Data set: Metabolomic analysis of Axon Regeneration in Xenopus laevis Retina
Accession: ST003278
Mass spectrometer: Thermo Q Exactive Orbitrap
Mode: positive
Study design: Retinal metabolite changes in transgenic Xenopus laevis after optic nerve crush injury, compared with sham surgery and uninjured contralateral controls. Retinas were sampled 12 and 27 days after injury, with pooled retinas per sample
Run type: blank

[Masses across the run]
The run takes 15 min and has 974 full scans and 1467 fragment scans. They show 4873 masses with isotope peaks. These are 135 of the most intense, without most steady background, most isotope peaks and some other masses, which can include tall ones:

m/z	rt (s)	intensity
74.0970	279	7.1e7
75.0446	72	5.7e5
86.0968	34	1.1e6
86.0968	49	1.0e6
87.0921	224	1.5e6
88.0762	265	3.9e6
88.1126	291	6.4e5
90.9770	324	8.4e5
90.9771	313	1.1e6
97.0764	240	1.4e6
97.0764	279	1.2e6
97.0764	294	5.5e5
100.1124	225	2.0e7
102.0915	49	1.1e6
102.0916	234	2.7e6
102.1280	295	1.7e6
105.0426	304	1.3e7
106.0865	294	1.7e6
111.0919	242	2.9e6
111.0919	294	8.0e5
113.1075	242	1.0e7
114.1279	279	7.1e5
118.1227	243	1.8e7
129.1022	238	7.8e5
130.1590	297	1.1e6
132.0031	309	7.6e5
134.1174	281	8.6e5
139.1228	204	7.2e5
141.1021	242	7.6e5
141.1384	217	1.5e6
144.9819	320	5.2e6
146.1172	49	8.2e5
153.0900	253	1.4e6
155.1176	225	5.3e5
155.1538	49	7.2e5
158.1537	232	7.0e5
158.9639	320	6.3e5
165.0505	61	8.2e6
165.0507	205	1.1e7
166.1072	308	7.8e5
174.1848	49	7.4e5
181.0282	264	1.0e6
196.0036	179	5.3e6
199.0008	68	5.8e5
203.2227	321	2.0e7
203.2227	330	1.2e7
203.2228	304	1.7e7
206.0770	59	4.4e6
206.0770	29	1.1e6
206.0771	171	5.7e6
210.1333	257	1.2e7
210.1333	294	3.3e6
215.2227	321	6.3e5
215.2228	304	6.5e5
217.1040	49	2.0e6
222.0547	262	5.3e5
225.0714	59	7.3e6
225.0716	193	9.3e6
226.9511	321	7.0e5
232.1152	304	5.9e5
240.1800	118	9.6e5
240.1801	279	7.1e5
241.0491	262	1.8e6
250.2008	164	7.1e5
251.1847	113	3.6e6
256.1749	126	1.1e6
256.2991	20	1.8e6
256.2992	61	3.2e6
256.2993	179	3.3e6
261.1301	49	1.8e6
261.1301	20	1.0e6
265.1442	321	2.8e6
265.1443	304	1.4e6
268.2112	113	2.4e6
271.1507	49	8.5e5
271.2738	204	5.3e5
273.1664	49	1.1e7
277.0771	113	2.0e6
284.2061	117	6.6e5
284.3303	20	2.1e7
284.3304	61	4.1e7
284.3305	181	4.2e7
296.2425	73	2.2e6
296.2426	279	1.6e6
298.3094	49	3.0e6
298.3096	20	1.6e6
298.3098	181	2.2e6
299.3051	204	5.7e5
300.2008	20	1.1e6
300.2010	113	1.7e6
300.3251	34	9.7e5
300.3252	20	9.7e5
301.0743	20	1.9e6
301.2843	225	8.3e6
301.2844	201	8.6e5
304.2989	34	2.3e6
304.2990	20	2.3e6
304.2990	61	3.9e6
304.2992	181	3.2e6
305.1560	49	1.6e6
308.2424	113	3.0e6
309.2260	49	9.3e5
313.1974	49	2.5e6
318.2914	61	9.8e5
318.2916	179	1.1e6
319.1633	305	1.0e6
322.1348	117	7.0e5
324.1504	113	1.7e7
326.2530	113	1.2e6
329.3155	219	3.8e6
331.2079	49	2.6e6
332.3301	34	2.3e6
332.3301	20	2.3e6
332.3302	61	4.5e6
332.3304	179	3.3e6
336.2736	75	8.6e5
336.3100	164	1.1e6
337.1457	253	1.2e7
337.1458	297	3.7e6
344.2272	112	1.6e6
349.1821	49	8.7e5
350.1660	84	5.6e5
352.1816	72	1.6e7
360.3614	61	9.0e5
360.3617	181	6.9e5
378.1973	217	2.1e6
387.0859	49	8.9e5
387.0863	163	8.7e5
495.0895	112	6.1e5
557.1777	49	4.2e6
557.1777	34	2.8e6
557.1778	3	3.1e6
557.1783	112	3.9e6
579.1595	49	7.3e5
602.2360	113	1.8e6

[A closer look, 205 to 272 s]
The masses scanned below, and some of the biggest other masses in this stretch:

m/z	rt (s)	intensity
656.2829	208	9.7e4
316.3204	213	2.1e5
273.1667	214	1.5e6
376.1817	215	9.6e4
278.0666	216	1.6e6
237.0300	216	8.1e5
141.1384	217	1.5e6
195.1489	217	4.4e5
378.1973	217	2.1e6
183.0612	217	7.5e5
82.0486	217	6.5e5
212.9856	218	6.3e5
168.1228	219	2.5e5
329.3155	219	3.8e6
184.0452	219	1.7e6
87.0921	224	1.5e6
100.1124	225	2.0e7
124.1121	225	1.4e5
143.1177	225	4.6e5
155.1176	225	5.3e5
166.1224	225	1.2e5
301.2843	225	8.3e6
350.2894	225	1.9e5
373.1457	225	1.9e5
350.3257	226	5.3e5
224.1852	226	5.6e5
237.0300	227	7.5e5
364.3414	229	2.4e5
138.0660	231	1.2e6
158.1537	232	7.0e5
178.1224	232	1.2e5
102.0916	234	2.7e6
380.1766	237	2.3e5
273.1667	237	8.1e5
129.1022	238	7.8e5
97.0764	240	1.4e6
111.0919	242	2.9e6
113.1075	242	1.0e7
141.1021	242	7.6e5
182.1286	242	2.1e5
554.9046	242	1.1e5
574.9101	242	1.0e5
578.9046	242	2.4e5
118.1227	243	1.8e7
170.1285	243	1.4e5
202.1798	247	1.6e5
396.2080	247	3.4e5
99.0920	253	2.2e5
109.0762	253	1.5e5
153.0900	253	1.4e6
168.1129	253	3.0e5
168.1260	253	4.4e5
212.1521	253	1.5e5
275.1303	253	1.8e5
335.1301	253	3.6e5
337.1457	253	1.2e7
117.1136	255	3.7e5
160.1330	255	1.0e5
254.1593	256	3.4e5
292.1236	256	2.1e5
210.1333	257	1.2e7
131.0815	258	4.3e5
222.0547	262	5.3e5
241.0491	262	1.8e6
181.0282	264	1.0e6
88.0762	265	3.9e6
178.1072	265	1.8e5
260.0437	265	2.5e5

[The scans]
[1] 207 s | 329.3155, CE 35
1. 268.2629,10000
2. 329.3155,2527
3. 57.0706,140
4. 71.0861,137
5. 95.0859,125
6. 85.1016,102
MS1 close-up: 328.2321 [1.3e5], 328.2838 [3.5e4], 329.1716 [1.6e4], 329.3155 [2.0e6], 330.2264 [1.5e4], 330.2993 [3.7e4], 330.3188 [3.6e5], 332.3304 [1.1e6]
[M+H]+ of C19H40N2O2; probably N,N-dimethyl-3-(tetradecanoylamino)propan-1-amine oxide, CCCCCCCCCCCCCC(=O)NCCC[N+](C)(C)[O-] or a near isomer. (p = 0.78).
Assigned peaks: 268.2629 C17H34NO+ | 329.3155 precursor

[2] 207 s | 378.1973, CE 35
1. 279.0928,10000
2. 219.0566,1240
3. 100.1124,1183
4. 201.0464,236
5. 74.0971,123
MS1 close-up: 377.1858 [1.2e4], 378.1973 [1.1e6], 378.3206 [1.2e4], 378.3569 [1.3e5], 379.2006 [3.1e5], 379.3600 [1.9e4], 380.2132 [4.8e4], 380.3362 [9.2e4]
Low-mass fragments fit 100.1124 C6H14N+. Tentative formulas, best first: C23H25FN3O+, score 0.09. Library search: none.

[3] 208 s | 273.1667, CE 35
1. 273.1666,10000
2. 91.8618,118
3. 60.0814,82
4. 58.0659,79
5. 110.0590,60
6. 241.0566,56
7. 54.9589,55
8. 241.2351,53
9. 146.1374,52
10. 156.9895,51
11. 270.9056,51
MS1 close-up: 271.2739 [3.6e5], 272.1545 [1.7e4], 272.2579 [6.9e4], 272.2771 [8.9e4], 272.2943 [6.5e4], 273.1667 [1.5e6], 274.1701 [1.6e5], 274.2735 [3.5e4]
Composition C12H26NaO5+; not identified further. Another ion of the same compound would help confirm this.

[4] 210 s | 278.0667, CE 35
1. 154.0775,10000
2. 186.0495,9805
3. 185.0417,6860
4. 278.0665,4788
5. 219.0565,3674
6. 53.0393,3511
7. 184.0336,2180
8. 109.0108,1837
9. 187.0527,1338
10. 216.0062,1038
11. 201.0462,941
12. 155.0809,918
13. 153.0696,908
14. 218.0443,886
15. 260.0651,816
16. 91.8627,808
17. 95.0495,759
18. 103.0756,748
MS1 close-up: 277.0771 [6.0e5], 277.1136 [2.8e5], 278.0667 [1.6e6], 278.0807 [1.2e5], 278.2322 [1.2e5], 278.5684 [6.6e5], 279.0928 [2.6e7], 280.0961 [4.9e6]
Low-mass fragments fit 53.0393 C4H5+. No confident formula. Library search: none.

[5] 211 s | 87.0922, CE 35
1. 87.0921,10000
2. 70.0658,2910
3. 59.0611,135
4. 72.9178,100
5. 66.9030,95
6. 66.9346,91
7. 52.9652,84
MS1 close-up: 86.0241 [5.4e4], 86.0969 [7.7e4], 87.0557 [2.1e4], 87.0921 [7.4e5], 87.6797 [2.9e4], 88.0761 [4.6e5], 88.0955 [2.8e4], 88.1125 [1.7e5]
Losses from the precursor: NH3 to 70.0658. Tentative formulas, best first: C4H11N2+, score 0.83. Top candidate: [M+H]+ of C4H10N2. Assuming C4H11N2+: peaks explained: 70.0658 C4H8N+, 59.0611 C2H7N2+. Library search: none.

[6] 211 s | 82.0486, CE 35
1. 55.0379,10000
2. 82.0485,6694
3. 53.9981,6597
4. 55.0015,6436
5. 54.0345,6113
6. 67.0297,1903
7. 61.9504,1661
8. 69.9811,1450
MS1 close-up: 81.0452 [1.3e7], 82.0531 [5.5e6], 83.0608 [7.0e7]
Losses from the precursor: HCN to 55.0379. No confident formula. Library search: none. The spectrum may be mixed.

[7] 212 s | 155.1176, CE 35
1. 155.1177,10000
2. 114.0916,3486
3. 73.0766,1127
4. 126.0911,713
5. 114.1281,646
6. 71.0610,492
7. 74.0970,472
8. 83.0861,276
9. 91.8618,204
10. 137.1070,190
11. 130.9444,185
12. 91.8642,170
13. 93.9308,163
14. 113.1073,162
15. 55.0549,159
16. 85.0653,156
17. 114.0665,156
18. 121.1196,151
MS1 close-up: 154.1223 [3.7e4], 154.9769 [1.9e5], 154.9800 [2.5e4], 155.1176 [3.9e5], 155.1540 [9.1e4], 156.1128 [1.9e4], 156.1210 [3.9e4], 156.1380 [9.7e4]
Composition C8H15N2O+; not identified further. (p = 0.98).
Assigned peaks: 55.0549 C4H7+ | 71.0610 C3H7N2+ | 73.0766 C3H9N2+ | 74.0970 C4H12N+ | 83.0861 C6H11+ | 85.0653 C5H9O+ | 113.1073 C6H13N2+ | 114.0916 C6H12NO+ | 126.0911 C7H12NO+ | 137.1070 C8H13N2+ | 155.1177 precursor

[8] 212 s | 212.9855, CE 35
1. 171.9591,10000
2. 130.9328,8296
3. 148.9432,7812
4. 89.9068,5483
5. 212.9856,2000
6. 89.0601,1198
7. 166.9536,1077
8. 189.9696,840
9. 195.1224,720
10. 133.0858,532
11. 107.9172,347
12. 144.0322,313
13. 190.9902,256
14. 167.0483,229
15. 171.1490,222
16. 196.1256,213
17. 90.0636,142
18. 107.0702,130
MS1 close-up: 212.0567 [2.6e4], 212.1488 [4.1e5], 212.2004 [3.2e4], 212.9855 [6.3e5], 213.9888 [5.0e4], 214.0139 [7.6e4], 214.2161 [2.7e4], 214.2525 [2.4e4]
Likely inorganic or metal-containing ion. (p = 0.80)

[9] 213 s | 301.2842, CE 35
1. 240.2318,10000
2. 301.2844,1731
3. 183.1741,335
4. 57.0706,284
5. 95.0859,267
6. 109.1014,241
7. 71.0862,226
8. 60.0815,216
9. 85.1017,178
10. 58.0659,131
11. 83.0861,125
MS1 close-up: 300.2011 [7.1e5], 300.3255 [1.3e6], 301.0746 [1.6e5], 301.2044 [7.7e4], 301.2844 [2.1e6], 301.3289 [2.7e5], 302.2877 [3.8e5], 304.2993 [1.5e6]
[M+H]+ of C17H36N2O2; probably lauramidopropyl dimethylamine oxide, CCCCCCCCCCCC(=O)NCCC[N+](C)(C)[O-] or a near isomer. (p = 0.77).
Assigned peaks: 240.2318 C15H30NO+ | 301.2844 precursor

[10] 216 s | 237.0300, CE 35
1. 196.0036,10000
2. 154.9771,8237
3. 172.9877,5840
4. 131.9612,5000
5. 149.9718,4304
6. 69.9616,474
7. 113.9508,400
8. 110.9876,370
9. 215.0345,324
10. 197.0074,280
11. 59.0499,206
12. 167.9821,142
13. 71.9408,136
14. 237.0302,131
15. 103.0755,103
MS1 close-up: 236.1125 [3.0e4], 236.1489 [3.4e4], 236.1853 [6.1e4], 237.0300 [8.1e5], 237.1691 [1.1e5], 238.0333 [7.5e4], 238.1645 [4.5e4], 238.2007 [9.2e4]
Likely inorganic or metal-containing ion. (p = 0.80)

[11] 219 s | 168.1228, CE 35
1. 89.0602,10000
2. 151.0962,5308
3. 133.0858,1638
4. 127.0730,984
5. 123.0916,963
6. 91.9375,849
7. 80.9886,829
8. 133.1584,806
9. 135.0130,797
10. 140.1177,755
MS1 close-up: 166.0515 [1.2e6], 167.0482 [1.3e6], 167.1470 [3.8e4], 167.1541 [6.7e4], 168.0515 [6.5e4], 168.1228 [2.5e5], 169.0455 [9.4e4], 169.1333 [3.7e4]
Likely Triethylene glycol, OCCOCCOCCO (C6H14O4, [M+NH4]+). (p = 0.79).
Candidates for C6H14O4 [M+NH4]+, with the chance of each: Triethylene glycol, OCCOCCOCCO: 0.79 | something else: 0.21
Assigned peaks: 89.0602 C4H9O2+ | 133.0858 C6H13O3+ | 151.0962 C6H15O4+

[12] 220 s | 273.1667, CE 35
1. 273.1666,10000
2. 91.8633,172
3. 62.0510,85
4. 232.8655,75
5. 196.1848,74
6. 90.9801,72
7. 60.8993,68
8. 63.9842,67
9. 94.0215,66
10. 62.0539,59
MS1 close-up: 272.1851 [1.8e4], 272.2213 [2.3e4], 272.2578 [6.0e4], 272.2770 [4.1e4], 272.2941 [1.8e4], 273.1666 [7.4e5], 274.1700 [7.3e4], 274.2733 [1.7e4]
Composition C12H26NaO5+; not identified further. Another ion of the same compound would help confirm this.

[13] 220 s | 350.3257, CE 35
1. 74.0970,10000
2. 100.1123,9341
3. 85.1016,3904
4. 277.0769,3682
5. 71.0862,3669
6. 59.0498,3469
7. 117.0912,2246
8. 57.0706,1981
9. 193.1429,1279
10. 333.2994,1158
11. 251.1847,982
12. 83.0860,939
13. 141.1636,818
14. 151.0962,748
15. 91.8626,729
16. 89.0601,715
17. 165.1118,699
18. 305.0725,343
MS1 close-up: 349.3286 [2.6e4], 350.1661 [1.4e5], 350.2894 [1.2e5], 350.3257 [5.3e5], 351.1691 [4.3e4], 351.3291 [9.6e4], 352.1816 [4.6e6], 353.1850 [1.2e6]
Tentative composition C19H44NO4+. (p = 0.81).
Assigned peaks: 57.0706 C4H9+ | 59.0498 C3H7O+ | 71.0862 C5H11+ | 83.0860 C6H11+ | 85.1016 C6H13+ | 117.0912 C6H13O2+ | 141.1636 C10H21+ | 151.0962 C6H15O4+ | 165.1118 C7H17O4+ | 193.1429 C9H21O4+ | 333.2994 C19H41O4+

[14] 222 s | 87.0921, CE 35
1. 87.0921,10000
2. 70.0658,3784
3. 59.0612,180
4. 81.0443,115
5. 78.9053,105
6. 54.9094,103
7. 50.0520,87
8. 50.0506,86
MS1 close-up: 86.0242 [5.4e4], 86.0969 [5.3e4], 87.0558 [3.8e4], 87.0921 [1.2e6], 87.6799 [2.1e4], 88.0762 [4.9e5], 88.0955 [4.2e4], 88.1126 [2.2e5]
Tentative composition C4H11N2+. (p = 0.88).
Assigned peaks: 59.0612 C2H7N2+ | 70.0658 C4H8N+ | 87.0921 precursor

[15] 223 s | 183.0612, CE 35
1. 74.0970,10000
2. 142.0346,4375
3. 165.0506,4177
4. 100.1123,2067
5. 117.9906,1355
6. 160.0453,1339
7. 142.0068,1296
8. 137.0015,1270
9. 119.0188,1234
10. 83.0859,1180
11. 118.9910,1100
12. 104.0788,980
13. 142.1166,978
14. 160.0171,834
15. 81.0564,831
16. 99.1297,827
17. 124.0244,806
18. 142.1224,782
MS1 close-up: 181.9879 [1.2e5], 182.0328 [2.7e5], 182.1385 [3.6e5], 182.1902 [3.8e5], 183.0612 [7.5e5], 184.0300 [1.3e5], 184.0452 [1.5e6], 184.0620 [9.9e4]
Losses from the precursor: H2O to 165.0506. Low-mass fragments fit 83.0859 C6H11+. No confident formula. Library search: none.

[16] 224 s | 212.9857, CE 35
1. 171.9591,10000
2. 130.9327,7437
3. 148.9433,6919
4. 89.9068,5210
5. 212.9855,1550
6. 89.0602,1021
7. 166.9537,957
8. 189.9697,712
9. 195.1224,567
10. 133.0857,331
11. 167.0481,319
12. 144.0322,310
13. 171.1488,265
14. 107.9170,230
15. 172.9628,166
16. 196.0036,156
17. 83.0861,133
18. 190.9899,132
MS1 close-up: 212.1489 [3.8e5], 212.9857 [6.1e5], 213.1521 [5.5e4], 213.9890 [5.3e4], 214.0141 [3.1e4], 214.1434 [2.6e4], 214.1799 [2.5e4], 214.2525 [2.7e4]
Likely inorganic or metal-containing ion. (p = 0.80)

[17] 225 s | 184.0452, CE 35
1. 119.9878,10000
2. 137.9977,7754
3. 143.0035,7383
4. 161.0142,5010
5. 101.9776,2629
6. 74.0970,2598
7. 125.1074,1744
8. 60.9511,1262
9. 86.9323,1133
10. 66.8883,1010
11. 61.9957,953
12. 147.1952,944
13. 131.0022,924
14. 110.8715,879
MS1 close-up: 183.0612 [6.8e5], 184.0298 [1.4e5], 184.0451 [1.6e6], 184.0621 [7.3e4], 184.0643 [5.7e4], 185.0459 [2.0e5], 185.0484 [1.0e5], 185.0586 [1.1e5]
No confident formula. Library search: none.

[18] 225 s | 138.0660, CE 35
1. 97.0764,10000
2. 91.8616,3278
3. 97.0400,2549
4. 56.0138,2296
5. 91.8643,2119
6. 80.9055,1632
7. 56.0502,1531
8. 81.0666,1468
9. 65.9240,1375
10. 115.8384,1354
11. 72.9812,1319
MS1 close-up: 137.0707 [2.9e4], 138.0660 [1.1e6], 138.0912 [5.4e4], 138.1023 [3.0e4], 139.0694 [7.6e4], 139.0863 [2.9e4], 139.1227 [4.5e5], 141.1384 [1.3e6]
Tentative composition C6H8N3O+. This spectrum alone may not be enough to confirm it.

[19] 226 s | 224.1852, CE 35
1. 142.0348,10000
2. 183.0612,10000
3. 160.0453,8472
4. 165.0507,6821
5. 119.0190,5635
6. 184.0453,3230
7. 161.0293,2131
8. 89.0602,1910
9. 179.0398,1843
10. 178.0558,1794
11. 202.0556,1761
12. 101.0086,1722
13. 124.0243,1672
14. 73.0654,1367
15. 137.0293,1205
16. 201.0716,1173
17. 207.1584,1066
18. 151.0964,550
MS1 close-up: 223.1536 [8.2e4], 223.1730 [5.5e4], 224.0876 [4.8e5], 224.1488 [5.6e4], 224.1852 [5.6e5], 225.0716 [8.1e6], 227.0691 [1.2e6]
Tentative composition C10H26NO4+. This spectrum alone may not be enough to confirm it. Much of the strong signal is not assigned to this ion. The spectrum may be mixed.

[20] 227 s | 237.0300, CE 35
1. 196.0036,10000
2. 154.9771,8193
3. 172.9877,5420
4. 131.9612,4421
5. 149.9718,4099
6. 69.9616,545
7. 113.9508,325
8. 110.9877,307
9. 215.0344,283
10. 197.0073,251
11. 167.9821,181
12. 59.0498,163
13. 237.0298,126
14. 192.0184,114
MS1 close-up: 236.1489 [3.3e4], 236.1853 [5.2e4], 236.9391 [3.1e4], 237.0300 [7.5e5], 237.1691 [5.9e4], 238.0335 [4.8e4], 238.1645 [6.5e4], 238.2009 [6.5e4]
Likely inorganic or metal-containing ion. (p = 0.80)

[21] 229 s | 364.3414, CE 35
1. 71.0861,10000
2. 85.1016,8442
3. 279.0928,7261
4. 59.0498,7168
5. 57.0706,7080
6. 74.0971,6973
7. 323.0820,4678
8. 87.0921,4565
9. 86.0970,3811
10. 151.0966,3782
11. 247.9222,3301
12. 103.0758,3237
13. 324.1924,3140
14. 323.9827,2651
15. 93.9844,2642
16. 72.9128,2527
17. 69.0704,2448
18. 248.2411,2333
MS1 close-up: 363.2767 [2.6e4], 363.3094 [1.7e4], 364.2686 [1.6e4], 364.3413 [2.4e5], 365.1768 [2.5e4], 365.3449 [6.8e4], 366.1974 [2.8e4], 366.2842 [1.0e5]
Low-mass fragments fit 103.0758 C5H11O2+, 87.0921 C4H11N2+, 86.0970 C5H12N+, 85.1016 C6H13+, 74.0971 C4H12N+, 71.0861 C5H11+, 69.0704 C5H9+, 59.0498 C3H7O+, 57.0706 C4H9+. No confident formula. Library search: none.

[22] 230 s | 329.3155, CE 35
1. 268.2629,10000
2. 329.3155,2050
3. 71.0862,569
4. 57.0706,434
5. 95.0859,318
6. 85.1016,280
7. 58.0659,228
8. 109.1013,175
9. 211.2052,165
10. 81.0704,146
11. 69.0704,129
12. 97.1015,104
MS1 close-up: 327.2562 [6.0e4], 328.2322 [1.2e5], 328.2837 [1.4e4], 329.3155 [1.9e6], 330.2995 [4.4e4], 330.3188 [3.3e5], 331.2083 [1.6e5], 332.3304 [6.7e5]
[M+H]+ of C19H40N2O2; probably N,N-dimethyl-3-(tetradecanoylamino)propan-1-amine oxide, CCCCCCCCCCCCCC(=O)NCCC[N+](C)(C)[O-] or a near isomer. (p = 0.70). Class: Fatty Acyls.
Assigned peaks: 57.0706 C4H9+ | 71.0862 C5H11+ | 268.2629 C17H34NO+ | 329.3155 precursor

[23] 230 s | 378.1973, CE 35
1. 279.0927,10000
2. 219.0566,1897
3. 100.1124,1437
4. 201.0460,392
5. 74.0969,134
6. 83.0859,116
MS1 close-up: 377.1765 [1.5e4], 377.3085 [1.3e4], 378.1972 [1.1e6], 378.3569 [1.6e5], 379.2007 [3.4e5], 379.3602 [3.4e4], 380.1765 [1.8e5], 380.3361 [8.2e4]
Low-mass fragments fit 100.1124 C6H14N+. Tentative formulas, best first: C23H25FN3O+, score 0.09. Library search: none.

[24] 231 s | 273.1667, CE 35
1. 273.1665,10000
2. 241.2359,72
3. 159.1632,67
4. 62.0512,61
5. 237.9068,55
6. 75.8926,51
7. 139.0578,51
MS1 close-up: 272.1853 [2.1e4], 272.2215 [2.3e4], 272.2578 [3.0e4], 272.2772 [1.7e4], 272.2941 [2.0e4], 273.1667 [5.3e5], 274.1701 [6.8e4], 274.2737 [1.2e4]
Composition C12H26NaO5+; not identified further. Another ion of the same compound would help confirm this.

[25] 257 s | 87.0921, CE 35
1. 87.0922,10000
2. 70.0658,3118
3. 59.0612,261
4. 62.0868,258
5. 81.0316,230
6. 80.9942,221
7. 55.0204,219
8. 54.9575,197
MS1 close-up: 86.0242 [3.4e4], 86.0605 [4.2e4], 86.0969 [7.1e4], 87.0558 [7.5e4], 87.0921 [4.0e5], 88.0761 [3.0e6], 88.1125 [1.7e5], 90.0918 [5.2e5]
Tentative composition C4H11N2+. (p = 0.86).
Assigned peaks: 59.0612 C2H7N2+ | 70.0658 C4H8N+ | 87.0922 precursor

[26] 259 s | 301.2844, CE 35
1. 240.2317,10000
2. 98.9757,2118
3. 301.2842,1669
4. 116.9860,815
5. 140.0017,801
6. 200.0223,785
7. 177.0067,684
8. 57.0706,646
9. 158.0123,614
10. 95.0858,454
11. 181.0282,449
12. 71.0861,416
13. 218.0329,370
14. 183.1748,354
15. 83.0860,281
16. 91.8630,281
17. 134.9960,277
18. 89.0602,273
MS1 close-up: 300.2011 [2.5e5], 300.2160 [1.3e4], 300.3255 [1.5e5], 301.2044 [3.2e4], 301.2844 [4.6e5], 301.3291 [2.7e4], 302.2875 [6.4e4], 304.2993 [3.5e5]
Low-mass fragments fit 57.0706 C4H9+. Tentative formulas, best first: C17H37N2O2+, score 0.28. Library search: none.

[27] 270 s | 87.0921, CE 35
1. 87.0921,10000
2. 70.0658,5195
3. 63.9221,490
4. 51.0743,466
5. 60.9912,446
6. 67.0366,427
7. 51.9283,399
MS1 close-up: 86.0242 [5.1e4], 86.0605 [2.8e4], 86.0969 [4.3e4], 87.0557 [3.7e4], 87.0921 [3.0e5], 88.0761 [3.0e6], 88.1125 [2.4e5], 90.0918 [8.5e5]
Losses from the precursor: NH3 to 70.0658. Low-mass fragments fit 70.0658 C4H8N+. Tentative formulas, best first: C4H11N2+, score 0.56. Top candidate: [M+H]+ of C4H10N2. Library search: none.

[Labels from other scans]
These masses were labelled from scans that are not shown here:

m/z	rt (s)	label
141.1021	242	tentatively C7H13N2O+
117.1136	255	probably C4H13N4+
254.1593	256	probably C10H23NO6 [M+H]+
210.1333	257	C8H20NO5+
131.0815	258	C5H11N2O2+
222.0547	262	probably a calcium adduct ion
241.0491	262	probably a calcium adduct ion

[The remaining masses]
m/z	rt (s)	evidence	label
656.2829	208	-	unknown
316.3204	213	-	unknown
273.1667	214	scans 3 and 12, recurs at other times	probably C12H26NaO5+ (perhaps background, or a peak's tail)
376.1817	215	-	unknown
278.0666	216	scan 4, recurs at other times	unknown (perhaps background, or a peak's tail)
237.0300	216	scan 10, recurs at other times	probably an inorganic or metal-containing ion (perhaps background, or a peak's tail)
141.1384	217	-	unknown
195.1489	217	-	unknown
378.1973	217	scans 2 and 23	unknown
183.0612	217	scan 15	unknown
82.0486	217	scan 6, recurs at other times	unknown (perhaps background, or a peak's tail)
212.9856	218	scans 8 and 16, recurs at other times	probably an inorganic or metal-containing ion (perhaps background, or a peak's tail)
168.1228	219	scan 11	likely Triethylene glycol, C6H14O4 [M+NH4]+, usually a lab contaminant
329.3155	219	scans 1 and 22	likely N,N-dimethyl-3-(tetradecanoylamino)propan-1-amine oxide or an isomer, C19H40N2O2 [M+H]+, usually a lab contaminant
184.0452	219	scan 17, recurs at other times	unknown (perhaps background, or a peak's tail)
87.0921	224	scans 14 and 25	tentatively C4H11N2+
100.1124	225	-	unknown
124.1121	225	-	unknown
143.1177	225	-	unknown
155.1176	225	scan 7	C8H15N2O+
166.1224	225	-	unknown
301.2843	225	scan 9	likely lauramidopropyl dimethylamine oxide or an isomer, C17H36N2O2 [M+H]+, usually a lab contaminant
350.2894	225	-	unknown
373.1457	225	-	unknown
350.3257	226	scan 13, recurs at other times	tentatively C19H44NO4+ (perhaps background, or a peak's tail)
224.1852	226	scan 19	tentatively C10H26NO4+ (the spectrum may be mixed)
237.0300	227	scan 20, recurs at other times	probably an inorganic or metal-containing ion (perhaps background, or a peak's tail)
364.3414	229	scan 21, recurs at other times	unknown (perhaps background, or a peak's tail)
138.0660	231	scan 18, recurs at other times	tentatively C6H8N3O+ (perhaps background, or a peak's tail)
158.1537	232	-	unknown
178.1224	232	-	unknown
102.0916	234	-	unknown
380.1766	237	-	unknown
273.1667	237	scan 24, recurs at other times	probably C12H26NaO5+ (perhaps background, or a peak's tail)
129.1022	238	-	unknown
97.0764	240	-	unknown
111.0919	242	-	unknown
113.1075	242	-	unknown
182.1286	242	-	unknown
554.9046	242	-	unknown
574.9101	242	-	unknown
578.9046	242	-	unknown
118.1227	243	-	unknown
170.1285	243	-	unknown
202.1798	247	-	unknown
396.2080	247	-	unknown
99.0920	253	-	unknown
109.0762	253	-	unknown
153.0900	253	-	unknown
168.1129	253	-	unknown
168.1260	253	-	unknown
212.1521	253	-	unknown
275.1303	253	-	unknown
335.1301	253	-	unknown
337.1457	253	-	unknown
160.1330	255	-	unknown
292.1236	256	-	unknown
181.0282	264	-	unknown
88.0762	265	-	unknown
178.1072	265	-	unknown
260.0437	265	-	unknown